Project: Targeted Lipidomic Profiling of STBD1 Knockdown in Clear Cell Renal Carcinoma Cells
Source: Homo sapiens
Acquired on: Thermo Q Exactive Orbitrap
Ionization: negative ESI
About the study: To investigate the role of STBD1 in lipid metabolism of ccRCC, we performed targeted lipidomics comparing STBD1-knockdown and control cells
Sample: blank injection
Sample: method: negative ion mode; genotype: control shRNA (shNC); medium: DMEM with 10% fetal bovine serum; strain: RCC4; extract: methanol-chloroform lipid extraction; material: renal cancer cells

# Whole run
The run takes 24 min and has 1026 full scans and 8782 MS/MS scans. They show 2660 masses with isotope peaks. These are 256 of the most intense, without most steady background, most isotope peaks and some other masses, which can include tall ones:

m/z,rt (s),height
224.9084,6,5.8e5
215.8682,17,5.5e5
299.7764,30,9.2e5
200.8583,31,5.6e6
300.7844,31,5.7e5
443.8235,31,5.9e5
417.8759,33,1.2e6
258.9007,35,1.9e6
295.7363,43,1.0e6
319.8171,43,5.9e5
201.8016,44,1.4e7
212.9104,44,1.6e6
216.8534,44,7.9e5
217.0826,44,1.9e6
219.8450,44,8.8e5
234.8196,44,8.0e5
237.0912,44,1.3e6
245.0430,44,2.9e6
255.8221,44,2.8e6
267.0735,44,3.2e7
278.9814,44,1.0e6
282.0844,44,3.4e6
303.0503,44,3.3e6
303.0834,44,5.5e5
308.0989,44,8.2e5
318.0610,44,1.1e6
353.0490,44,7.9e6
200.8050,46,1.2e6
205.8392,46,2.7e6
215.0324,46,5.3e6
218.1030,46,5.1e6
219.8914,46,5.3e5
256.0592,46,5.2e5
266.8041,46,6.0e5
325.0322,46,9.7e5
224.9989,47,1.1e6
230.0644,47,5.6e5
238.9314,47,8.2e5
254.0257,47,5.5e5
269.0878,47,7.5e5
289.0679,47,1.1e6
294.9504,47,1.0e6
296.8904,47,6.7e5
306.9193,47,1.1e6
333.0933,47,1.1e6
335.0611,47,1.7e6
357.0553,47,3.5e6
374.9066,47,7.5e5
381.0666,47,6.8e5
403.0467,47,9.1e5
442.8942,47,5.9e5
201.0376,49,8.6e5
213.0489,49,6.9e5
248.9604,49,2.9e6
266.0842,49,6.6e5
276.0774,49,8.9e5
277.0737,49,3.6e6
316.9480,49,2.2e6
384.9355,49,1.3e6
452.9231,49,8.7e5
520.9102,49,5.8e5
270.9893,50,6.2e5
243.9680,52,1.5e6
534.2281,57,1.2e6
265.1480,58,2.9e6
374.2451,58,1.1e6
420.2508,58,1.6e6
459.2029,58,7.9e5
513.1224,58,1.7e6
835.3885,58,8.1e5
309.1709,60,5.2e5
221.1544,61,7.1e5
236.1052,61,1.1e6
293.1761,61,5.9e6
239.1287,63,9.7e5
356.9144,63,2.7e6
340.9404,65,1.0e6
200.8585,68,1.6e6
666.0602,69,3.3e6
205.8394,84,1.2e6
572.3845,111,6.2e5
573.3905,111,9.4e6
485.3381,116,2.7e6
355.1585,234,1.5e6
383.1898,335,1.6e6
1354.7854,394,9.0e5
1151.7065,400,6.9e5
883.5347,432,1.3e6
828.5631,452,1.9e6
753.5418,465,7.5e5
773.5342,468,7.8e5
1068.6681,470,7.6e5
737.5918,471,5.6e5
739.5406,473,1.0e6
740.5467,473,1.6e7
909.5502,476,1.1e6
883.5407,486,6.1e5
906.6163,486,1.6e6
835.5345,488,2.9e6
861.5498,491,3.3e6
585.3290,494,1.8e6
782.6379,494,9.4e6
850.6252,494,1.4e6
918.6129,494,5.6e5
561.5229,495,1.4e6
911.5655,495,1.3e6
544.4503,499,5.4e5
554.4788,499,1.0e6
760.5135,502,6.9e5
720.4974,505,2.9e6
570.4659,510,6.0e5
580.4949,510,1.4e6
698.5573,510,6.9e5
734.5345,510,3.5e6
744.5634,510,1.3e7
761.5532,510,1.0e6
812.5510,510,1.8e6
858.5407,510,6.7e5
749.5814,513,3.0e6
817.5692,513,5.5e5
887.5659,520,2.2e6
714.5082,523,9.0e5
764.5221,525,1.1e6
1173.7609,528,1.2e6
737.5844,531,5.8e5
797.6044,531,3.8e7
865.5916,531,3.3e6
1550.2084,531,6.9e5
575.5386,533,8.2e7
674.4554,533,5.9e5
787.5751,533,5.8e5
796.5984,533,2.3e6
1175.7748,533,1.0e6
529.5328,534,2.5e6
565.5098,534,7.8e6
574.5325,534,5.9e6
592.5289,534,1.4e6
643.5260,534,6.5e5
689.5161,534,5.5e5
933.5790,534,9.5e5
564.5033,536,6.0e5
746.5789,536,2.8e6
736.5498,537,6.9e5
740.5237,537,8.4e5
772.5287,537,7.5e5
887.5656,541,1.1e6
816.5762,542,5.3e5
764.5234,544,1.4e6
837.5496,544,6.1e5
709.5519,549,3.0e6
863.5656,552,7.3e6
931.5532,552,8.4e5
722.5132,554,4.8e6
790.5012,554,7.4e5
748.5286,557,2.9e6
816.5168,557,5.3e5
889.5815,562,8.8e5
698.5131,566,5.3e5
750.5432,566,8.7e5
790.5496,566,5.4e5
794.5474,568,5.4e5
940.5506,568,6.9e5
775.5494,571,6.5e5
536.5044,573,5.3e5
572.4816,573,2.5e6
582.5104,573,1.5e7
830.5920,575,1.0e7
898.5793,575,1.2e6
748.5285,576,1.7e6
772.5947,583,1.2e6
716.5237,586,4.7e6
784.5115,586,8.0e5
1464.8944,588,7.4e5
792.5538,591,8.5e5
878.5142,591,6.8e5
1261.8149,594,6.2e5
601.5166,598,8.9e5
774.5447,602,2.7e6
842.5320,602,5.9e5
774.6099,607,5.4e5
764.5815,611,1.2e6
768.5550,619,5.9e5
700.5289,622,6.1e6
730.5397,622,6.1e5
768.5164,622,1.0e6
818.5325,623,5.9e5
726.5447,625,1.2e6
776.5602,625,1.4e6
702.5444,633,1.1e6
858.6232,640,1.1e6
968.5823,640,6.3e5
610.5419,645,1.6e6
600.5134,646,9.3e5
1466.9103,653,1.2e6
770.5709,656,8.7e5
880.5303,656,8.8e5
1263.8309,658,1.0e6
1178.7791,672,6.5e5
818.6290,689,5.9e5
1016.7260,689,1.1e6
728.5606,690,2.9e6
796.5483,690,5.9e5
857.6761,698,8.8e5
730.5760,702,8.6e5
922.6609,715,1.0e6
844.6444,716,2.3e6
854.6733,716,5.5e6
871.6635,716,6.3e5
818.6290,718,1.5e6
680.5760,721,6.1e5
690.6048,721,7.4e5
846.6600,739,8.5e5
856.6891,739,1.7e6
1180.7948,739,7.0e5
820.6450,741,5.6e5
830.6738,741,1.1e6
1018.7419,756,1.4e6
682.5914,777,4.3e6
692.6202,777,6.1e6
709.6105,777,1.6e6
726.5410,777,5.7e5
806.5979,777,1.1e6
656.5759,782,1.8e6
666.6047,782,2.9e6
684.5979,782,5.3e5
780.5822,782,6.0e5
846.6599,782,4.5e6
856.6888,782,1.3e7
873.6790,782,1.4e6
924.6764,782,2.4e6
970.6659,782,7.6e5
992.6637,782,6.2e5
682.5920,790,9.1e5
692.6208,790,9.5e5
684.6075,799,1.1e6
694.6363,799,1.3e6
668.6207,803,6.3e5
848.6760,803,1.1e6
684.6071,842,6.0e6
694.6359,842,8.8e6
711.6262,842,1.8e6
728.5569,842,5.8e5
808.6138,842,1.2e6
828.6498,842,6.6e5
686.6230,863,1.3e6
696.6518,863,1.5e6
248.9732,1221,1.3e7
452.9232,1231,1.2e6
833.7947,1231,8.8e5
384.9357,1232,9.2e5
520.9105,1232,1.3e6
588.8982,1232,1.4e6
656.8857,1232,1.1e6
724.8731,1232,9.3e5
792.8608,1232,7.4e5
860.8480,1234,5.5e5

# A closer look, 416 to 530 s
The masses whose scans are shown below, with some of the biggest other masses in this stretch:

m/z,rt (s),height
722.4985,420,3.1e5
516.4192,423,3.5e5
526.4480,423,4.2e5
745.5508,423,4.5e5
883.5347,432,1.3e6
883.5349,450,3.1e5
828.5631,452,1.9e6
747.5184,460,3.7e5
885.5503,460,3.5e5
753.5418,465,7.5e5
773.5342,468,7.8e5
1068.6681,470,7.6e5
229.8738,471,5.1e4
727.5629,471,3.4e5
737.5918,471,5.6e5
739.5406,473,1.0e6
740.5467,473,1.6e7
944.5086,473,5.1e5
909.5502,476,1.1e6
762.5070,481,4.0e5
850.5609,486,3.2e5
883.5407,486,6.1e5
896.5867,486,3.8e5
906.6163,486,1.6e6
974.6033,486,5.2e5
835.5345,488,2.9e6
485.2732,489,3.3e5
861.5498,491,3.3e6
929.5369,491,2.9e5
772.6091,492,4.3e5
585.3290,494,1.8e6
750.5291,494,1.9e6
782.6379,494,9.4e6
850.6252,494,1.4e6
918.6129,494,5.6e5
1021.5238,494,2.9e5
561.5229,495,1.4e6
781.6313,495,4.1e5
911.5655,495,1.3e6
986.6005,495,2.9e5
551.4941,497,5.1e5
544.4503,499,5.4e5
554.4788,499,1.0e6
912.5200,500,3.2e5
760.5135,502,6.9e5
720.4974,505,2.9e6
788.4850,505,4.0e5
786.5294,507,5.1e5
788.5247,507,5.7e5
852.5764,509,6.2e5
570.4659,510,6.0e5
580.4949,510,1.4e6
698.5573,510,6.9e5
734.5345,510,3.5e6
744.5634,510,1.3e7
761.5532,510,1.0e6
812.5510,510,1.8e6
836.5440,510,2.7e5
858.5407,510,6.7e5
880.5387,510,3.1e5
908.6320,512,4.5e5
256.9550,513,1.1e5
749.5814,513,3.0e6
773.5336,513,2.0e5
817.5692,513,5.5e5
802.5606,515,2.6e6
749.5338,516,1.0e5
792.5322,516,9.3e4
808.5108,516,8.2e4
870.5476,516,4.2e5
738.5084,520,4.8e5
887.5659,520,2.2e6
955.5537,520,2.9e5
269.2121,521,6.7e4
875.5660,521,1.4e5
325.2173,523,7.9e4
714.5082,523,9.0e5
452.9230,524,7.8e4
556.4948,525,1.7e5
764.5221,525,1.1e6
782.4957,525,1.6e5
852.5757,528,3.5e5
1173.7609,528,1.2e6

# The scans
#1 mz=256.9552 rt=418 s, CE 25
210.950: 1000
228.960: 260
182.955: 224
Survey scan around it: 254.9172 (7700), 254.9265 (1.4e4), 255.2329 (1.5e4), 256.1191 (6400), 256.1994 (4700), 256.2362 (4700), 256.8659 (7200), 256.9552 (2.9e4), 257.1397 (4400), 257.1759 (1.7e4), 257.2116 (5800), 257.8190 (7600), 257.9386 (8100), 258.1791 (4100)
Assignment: Likely inorganic or metal-containing ion. The spectrum may be mixed.

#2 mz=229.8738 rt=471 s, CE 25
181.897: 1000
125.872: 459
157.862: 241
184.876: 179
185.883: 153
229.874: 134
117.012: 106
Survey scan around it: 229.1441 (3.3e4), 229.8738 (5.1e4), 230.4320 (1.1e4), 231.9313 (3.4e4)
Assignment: Likely inorganic or metal-containing ion.

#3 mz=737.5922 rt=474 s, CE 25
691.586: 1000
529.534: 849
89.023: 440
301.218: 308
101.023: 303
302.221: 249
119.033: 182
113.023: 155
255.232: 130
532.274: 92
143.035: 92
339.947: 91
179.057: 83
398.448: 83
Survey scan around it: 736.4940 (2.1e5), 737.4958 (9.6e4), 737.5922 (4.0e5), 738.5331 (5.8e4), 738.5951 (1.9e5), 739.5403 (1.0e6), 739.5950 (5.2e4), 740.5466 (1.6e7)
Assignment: Neutral losses: CH2O2 to 691.586.

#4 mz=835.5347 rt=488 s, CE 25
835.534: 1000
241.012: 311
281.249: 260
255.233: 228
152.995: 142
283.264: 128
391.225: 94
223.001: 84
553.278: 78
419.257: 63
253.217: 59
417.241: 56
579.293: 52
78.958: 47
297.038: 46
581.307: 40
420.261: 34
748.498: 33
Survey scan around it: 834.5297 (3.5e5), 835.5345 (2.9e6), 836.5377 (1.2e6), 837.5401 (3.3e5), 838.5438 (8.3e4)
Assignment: Lipid: PI 16:0_18:1 (C43H81O13P, [M-H]-).
Annotated peaks:
- 835.534 C43H80O13P- precursor
- 579.293 C27H48O11P-
- 553.278 C25H46O11P-
- 419.257 C21H40O6P-
- 417.241 C21H38O6P-
- 391.225 C19H36O6P-
- 297.038 C9H14O9P-
- 283.264 C18H35O2-
- 281.249 C18H33O2-
- 255.233 C16H31O2-
- 253.217 C16H29O2-
- 241.012 C6H10O8P-
- 223.001 C6H8O7P-
- 152.995 C3H6O5P-

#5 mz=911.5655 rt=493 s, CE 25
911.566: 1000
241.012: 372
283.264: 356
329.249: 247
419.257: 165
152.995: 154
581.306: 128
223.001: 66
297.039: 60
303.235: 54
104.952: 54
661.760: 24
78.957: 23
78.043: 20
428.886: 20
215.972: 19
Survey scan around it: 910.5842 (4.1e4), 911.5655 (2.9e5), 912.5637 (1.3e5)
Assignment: Fragments are those of a phosphatidylinositol. Mass fits PI 18:0_22:5, C49H85O13P, as [M-H]-.
Annotated peaks:
- 911.566 C49H84O13P- precursor
- 419.257 C21H40O6P-
- 329.249 C22H33O2-
- 283.264 C18H35O2-
- 241.012 C6H10O8P-
- 223.001 C6H8O7P-

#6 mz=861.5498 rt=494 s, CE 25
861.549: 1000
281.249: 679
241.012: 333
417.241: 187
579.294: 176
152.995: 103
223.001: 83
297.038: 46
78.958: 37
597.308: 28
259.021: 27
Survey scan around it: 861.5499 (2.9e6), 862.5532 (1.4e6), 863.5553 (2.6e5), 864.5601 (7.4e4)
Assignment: Lipid: PI 18:1_18:1 (C45H83O13P, [M-H]-). Double-bond positions are not determined.
Annotated peaks:
- 861.549 C45H82O13P- precursor
- 579.294 C27H48O11P-
- 417.241 C21H38O6P-
- 297.038 C9H14O9P-
- 281.249 C18H33O2-
- 241.012 C6H10O8P-
- 223.001 C6H8O7P-
- 152.995 C3H6O5P-

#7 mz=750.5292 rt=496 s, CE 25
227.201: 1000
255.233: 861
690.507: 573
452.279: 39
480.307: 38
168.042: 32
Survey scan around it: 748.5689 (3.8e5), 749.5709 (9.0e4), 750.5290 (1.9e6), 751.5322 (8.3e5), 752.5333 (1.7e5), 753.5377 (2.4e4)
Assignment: The fragments point to phosphatidylcholine: PC 14:0_16:0, C38H76NO8P, [M+HCOO]-.
Annotated peaks:
- 690.507 C37H73NO8P-
- 255.233 C16H31O2-
- 227.201 C14H27O2-

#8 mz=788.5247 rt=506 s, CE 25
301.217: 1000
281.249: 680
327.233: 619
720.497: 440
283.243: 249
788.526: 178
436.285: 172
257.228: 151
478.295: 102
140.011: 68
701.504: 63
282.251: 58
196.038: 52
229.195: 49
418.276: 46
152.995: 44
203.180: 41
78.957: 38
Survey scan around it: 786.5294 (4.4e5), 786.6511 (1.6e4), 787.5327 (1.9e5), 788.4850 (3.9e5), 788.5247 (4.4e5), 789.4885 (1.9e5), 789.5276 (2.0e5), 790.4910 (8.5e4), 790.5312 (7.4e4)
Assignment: The fragments point to phosphatidylethanolamine: PE 18:1_22:6, C45H76NO8P, [M-H]-.
Annotated peaks:
- 788.526 C45H75NO8P- precursor
- 720.497 C41H71NO7P-
- 478.295 C30H40NO4-
- 436.285 C28H38NO3-
- 418.276 C28H36NO2-
- 327.233 C22H31O2-
- 301.217 C20H29O2-
- 283.243 C21H31-
- 281.249 C18H33O2-
- 257.228 C19H29-
- 229.195 C17H25-
- 203.180 C15H23-
- 196.038 C5H11NO5P-
- 152.995 C3H6O5P-

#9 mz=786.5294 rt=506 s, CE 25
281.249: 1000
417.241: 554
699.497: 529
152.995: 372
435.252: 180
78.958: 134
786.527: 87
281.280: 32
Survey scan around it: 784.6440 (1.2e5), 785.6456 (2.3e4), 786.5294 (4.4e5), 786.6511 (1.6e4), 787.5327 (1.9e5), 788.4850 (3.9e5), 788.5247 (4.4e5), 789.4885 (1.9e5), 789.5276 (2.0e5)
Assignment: [M-H]- of PS 18:1_18:1, C42H78NO10P (rule-based lipid annotation).
Annotated peaks:
- 786.527 C42H77NO10P- precursor
- 699.497 C39H72O8P-
- 435.252 C21H40O7P-
- 417.241 C21H38O6P-
- 281.249 C18H33O2-
- 152.995 C3H6O5P-

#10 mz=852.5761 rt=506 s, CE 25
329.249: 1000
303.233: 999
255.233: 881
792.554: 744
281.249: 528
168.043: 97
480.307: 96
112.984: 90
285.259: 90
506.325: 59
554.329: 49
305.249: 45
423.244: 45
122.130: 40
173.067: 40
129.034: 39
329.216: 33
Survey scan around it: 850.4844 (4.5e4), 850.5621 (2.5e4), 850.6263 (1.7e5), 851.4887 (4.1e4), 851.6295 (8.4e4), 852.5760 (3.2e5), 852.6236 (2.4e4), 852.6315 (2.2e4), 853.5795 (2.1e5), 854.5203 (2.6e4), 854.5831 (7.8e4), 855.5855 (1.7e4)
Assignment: Fragments are those of a phosphatidylcholine. Mass fits PC 38:5, C46H82NO8P, as [M+HCOO]-.
Annotated peaks:
- 792.554 C45H79NO8P-
- 506.325 C25H49NO7P-
- 329.249 C22H33O2-
- 305.249 C20H33O2-
- 303.233 C20H31O2-
- 285.259 C21H33-
- 281.249 C18H33O2-
- 255.233 C16H31O2-
- 168.043 C4H11NO4P-

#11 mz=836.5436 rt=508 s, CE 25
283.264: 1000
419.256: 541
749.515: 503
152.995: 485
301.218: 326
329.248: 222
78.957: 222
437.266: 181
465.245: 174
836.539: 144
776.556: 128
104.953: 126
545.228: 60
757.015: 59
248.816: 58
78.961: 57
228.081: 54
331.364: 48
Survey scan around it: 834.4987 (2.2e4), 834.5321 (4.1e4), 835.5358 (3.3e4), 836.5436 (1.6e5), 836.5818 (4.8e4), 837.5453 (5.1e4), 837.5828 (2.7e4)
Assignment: phosphatidylserine; PS 18:0_22:5; C46H80NO10P; [M-H]-. Chain lengths come from the fragments; sn-positions and double-bond positions are open.
Annotated peaks:
- 836.539 C46H79NO10P- precursor
- 437.266 C21H42O7P-
- 419.256 C21H40O6P-
- 329.248 C22H33O2-
- 301.218 C20H29O2-
- 283.264 C18H35O2-
- 228.081 C17H10N-
- 152.995 C3H6O5P-

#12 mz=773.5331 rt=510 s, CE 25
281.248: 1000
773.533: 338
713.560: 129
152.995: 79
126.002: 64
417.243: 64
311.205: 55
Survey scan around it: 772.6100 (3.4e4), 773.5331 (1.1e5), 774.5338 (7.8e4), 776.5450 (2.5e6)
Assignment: Fragments are those of a phosphatidylglycerol (or its isomer BMP). Mass fits PG 18:1_18:1, C42H79O10P, as [M-H]-.
Annotated peaks:
- 773.533 C42H78O10P- precursor
- 417.243 C28H33O3-
- 281.248 C18H33O2-
- 152.995 C3H6O5P-

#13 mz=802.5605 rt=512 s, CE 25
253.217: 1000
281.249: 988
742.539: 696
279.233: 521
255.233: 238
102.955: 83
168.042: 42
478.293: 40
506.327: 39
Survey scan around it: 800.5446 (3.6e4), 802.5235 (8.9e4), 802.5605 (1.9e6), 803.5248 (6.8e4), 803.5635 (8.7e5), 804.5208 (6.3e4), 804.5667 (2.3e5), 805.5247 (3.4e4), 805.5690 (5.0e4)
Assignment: Lipid: PC 16:1_18:1 (C42H80NO8P, [M+HCOO]-).
Annotated peaks:
- 742.539 C41H77NO8P-
- 281.249 C18H33O2-
- 279.233 C18H31O2-
- 255.233 C16H31O2-
- 253.217 C16H29O2-
- 168.042 C4H11NO4P-

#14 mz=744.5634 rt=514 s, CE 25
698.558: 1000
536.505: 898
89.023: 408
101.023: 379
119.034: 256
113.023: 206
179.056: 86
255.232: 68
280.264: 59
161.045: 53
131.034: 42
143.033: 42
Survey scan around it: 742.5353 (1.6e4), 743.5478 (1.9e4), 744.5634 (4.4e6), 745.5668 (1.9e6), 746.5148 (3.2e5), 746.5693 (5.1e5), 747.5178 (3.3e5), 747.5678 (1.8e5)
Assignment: Best ion formula, uncertain: C41H78NO10-. This scan alone may not settle the call.
Annotated peaks:
- 698.558 C40H76NO8-
- 536.505 C34H66NO3-
- 280.264 C18H34NO-
- 255.232 C16H31O2-
- 179.056 C6H11O6-
- 161.045 C6H9O5-
- 131.034 C5H7O4-

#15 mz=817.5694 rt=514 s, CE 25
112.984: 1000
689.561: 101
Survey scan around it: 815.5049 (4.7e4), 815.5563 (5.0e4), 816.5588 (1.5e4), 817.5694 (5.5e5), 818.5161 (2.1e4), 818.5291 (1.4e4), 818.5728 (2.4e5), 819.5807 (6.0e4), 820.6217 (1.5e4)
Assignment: Composition C41H83N2NaO10P-; not identified further. Another ion of the same compound would help confirm this.

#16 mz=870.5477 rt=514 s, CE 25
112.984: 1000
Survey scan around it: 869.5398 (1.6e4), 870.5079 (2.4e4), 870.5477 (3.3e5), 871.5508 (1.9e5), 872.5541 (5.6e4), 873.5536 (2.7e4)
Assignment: Comes out with scan 13, and the two masses fit one molecule, C42H80NO8P, as [M+HCOO]- there and [M+HCOO+HCOONa]- here. That would make the ion C44H82NNaO12P-.

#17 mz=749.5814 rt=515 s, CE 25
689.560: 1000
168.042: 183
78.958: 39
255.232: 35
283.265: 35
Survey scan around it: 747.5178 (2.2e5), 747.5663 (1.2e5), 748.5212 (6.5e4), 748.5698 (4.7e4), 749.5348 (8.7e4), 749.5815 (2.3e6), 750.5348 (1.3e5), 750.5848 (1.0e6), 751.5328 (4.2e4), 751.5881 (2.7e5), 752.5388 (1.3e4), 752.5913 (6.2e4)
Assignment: [M+HCOO]- of SM 34:0;O2, C39H81N2O6P (rule-based lipid annotation).
Annotated peaks:
- 689.560 C38H78N2O6P-
- 168.042 C4H11NO4P-

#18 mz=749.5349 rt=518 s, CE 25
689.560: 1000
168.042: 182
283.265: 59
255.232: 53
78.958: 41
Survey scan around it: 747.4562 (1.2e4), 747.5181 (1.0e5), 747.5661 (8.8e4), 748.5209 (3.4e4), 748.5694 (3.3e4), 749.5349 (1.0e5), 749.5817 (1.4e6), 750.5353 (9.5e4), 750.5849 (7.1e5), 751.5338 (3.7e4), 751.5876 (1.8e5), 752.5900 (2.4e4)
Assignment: Best ion formula, uncertain: C43H75NO7P-. What was isolated is the M+1 isotope of that ion. The spectrum may be mixed.

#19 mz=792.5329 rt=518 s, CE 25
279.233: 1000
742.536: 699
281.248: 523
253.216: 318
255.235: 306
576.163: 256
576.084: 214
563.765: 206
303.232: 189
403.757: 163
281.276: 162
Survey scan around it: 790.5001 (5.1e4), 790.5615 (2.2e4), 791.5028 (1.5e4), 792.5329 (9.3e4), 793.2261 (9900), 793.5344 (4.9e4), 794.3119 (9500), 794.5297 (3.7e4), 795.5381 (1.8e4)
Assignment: Elutes with scan 13, and the two masses fit one molecule, C42H80NO8P, as [M+HCOO]- there and [M+Cl]- here. A weak lead: PC 34:2, C42H80NO8P, [M+Cl]-.

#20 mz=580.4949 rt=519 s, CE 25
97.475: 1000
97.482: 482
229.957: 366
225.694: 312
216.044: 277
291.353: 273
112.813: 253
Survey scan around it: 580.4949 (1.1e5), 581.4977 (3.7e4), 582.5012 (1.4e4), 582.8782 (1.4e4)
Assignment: Best ion formula, uncertain: C35H66NO5-. This scan alone may not settle the call. Much of the strong signal is not assigned to this ion.

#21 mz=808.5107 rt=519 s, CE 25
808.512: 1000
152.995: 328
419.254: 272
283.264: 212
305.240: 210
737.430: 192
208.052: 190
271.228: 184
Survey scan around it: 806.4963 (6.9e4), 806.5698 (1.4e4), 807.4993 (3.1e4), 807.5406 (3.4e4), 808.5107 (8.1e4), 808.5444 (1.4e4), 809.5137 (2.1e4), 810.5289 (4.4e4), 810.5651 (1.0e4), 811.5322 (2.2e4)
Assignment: Probably PS 38:5, C44H76NO10P, as [M-H]-. This scan alone may not settle the call.
Annotated peaks:
- 808.512 C44H75NO10P- precursor
- 283.264 C18H35O2-
- 271.228 C16H31O3-
- 208.052 C14H8O2-•
- 152.995 C3H6O5P-

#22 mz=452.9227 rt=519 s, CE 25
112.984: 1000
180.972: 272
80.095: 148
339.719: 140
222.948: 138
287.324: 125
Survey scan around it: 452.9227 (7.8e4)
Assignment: Likely inorganic or metal-containing ion.

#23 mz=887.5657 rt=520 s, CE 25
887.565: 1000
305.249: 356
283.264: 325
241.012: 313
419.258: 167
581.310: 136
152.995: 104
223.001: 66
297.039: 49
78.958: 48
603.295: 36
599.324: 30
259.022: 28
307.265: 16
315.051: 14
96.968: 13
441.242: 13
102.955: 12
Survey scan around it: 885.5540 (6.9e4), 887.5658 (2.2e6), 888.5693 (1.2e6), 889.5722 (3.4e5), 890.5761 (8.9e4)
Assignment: Fragments are those of a phosphatidylinositol. Mass fits PI 18:0_20:3, C47H85O13P, as [M-H]-.
Annotated peaks:
- 887.565 C47H84O13P- precursor
- 603.295 C29H48O11P-
- 581.310 C27H50O11P-
- 419.258 C21H40O6P-
- 315.051 C16H11O7-
- 307.265 C20H35O2-
- 305.249 C20H33O2-
- 297.039 C9H14O9P-
- 283.264 C18H35O2-
- 259.022 C6H12O9P-
- 241.012 C6H10O8P-
- 223.001 C6H8O7P-
- 152.995 C3H6O5P-

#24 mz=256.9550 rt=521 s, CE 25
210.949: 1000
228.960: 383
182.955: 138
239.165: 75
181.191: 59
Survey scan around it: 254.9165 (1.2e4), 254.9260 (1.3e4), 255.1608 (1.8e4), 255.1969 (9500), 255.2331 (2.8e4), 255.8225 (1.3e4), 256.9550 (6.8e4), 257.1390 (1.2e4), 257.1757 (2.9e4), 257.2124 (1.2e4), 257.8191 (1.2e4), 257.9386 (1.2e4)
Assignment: Likely inorganic or metal-containing ion.

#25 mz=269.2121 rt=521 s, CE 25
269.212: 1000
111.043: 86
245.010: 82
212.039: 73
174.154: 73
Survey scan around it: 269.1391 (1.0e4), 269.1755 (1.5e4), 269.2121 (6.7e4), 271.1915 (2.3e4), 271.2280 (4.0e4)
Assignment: Composition C16H29O3-; not identified further. This scan alone may not settle the call.

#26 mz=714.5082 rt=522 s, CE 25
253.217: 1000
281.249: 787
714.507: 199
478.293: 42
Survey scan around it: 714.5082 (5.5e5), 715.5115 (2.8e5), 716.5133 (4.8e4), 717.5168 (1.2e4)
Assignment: Level 3: PE 16:1_18:1 | C39H74NO8P | [M-H]-.
Annotated peaks:
- 714.507 C39H73NO8P- precursor
- 478.293 C23H45NO7P-
- 281.249 C18H33O2-
- 253.217 C16H29O2-

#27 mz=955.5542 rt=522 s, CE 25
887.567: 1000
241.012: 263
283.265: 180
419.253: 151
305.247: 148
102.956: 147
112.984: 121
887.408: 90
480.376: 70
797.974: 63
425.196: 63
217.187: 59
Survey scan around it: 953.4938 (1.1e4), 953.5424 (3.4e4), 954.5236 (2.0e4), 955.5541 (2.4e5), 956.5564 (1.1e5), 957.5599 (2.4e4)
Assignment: Appears at about the same time as scan 23, and together they fit one molecule, C47H85O13P, as [M-H]- there and [M-H+HCOONa]- here. Probably PI 38:3, C47H85O13P, as [M-H+HCOONa]-. Another ion of the same compound would help confirm this.
Annotated peaks:
- 887.567 C47H84O13P-
- 425.196 C25H29O6-
- 419.253 C19H41NaO6P-
- 283.265 C18H35O2-

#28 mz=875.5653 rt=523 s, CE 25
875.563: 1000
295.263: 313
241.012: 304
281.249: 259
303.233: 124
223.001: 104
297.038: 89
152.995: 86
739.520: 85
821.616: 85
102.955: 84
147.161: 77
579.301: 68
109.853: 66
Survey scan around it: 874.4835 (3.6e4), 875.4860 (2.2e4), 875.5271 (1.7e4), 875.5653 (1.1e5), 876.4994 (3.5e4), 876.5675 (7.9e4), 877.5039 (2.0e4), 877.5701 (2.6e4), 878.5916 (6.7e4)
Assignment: The fragments point to phosphatidylinositol: PI 18:1_19:1, C46H85O13P, [M-H]-.
Annotated peaks:
- 875.563 C46H84O13P- precursor
- 303.233 C20H31O2-
- 297.038 C9H14O9P-
- 295.263 C19H35O2-
- 281.249 C18H33O2-
- 241.012 C6H10O8P-
- 223.001 C6H8O7P-
- 152.995 C3H6O5P-

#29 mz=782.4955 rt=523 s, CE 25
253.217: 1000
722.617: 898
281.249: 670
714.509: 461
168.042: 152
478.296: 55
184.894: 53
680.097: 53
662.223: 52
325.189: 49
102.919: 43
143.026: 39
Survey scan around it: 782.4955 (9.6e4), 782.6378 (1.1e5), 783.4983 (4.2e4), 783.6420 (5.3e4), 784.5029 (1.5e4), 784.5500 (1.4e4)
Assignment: Elutes with scan 26, and the two masses fit one molecule, C39H74NO8P, as [M-H]- there and [M-H+HCOONa]- here. Probably PE 34:2, C39H74NO8P, as [M-H+HCOONa]-. Another ion of the same compound would help confirm this. The spectrum may be mixed.
Annotated peaks:
- 714.509 C39H73NO8P-
- 281.249 C18H33O2-
- 253.217 C16H29O2-

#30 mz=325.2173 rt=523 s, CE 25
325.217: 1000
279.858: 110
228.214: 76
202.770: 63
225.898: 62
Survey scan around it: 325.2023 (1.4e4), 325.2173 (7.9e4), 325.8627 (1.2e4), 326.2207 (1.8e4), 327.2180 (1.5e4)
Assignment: Best ion formula, uncertain: C22H29O2-.

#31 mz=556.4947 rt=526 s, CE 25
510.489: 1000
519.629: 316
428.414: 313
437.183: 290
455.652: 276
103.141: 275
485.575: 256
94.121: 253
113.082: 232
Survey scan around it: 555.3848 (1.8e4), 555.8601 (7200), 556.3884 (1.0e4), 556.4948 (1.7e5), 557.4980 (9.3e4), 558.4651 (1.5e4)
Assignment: Composition C33H66NO5-; not identified further.

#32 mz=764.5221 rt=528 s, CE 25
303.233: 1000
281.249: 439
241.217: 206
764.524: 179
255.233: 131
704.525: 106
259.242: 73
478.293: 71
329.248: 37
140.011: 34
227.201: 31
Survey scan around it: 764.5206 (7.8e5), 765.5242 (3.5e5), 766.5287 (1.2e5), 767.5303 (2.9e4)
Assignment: phosphatidylethanolamine; PE 18:1_20:4; C43H76NO8P; [M-H]-.
Annotated peaks:
- 764.524 C43H75NO8P- precursor
- 478.293 C23H45NO7P-
- 303.233 C20H31O2-
- 281.249 C18H33O2-
- 259.242 C19H31-
- 255.233 C16H31O2-
- 241.217 C15H29O2-

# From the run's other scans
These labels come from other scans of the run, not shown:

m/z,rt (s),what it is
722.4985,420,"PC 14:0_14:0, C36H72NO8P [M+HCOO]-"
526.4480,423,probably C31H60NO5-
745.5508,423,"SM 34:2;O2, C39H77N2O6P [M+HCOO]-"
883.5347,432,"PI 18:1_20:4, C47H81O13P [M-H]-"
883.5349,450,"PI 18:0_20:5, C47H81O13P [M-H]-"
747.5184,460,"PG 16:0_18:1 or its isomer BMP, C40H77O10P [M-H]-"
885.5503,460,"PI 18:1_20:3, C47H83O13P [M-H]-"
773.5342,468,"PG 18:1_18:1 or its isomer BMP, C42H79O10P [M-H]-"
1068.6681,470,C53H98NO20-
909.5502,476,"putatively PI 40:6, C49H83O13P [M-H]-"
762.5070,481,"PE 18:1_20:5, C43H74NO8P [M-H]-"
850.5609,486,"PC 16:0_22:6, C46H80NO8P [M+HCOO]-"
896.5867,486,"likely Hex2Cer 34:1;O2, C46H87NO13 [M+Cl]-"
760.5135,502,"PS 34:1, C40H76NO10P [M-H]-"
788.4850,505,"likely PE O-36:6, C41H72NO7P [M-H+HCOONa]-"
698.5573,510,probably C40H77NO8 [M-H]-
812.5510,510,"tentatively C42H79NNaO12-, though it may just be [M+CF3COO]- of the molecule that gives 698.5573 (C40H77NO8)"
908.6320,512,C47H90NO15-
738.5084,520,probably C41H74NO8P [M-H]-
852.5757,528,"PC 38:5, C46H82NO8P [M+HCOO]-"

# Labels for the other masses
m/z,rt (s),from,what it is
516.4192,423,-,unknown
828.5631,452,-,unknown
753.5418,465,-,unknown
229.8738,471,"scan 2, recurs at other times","probably an inorganic or metal-containing ion (perhaps background, or a peak's tail)"
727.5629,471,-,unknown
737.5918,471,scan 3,unknown
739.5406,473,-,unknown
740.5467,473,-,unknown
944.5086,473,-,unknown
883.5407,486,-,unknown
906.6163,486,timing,probably [M+HCOO]- of the molecule that gives 896.5867 (likely Hex2Cer 34:1;O2)
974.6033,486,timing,probably [M+CF3COO]- of the molecule that gives 896.5867 (likely Hex2Cer 34:1;O2)
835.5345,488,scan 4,"PI 16:0_18:1, C43H81O13P [M-H]-"
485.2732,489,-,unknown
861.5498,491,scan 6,"PI 18:1_18:1, C45H83O13P [M-H]-"
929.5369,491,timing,probably [M-H+HCOONa]- of the molecule that gives 861.5498 (PI 18:1_18:1)
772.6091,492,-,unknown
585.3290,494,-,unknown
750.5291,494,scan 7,"PC 14:0_16:0, C38H76NO8P [M+HCOO]-"
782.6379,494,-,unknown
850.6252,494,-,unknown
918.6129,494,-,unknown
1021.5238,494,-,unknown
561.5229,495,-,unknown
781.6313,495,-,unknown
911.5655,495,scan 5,"PI 18:0_22:5, C49H85O13P [M-H]-"
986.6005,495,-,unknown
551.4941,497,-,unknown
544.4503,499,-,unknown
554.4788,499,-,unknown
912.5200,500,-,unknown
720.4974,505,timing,probably [M-H]- of the molecule that gives 788.4850 (likely PE O-36:6)
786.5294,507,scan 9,"PS 18:1_18:1, C42H78NO10P [M-H]-"
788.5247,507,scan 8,"PE 18:1_22:6, C45H76NO8P [M-H]-"
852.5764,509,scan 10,"PC 38:5, C46H82NO8P [M+HCOO]-"
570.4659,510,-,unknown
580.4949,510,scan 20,tentatively C35H66NO5- (the spectrum may be mixed)
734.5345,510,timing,probably [M+Cl]- of the molecule that gives 698.5573 (C40H77NO8)
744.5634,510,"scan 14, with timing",probably [M+HCOO]- of the molecule that gives 698.5573 (C40H77NO8)
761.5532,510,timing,probably [M+NO3]- of the molecule that gives 698.5573 (C40H77NO8)
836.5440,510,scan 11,"PS 18:0_22:5, C46H80NO10P [M-H]-"
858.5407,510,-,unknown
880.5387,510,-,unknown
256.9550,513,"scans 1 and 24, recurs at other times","probably an inorganic or metal-containing ion (perhaps background, or a peak's tail)"
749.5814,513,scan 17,"SM 34:0;O2, C39H81N2O6P [M+HCOO]-"
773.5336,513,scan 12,"PG 18:1_18:1 or its isomer BMP, C42H79O10P [M-H]-"
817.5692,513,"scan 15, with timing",probably [M+HCOO+HCOONa]- of the molecule that gives 749.5814 (SM 34:0;O2)
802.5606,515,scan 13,"PC 16:1_18:1, C42H80NO8P [M+HCOO]-"
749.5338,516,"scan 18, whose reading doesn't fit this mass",unknown
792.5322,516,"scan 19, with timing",probably [M+Cl]- of the molecule that gives 802.5606 (PC 16:1_18:1)
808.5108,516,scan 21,"likely PS 38:5, C44H76NO10P [M-H]-"
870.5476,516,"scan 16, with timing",probably [M+HCOO+HCOONa]- of the molecule that gives 802.5606 (PC 16:1_18:1)
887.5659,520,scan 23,"PI 18:0_20:3, C47H85O13P [M-H]-"
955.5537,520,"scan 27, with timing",probably [M-H+HCOONa]- of the molecule that gives 887.5659 (PI 18:0_20:3)
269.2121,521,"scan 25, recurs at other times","probably C16H29O3- (perhaps background, or a peak's tail)"
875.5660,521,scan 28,"PI 18:1_19:1, C46H85O13P [M-H]-"
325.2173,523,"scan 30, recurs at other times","tentatively C22H29O2- (perhaps background, or a peak's tail)"
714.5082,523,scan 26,"PE 16:1_18:1, C39H74NO8P [M-H]-"
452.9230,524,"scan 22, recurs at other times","probably an inorganic or metal-containing ion (perhaps background, or a peak's tail)"
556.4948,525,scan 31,probably C33H66NO5-
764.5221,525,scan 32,"PE 18:1_20:4, C43H76NO8P [M-H]-"
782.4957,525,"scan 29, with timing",probably [M-H+HCOONa]- of the molecule that gives 714.5082 (PE 16:1_18:1)
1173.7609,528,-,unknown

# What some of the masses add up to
- At 486 s, 3 masses probably come from one molecule, likely Hex2Cer 34:1;O2 (C46H87NO13): 896.5867 [M+Cl]-, 906.6163 [M+HCOO]- and 974.6033 [M+CF3COO]-.
- At 491 s, 2 masses probably come from one molecule, PI 18:1_18:1 (C45H83O13P): 861.5498 [M-H]- and 929.5369 [M-H+HCOONa]-.
- At 505 s, 2 masses probably come from one molecule, likely PE O-36:6 (C41H72NO7P): 788.4850 [M-H+HCOONa]- and 720.4974 [M-H]-.
- At 510 s, 4 masses probably come from one molecule, C40H77NO8: 698.5573 [M-H]-, 744.5634 [M+HCOO]-, 734.5345 [M+Cl]- and 761.5532 [M+NO3]-.
- At 513 s, 2 masses probably come from one molecule, SM 34:0;O2 (C39H81N2O6P): 749.5814 [M+HCOO]- and 817.5692 [M+HCOO+HCOONa]-.
- At 515 s, 3 masses probably come from one molecule, PC 16:1_18:1 (C42H80NO8P): 802.5606 [M+HCOO]-, 792.5322 [M+Cl]- and 870.5476 [M+HCOO+HCOONa]-.
- At 520 s, 2 masses probably come from one molecule, PI 18:0_20:3 (C47H85O13P): 887.5659 [M-H]- and 955.5537 [M-H+HCOONa]-.
- At 523 s, 2 masses probably come from one molecule, PE 16:1_18:1 (C39H74NO8P): 714.5082 [M-H]- and 782.4957 [M-H+HCOONa]-.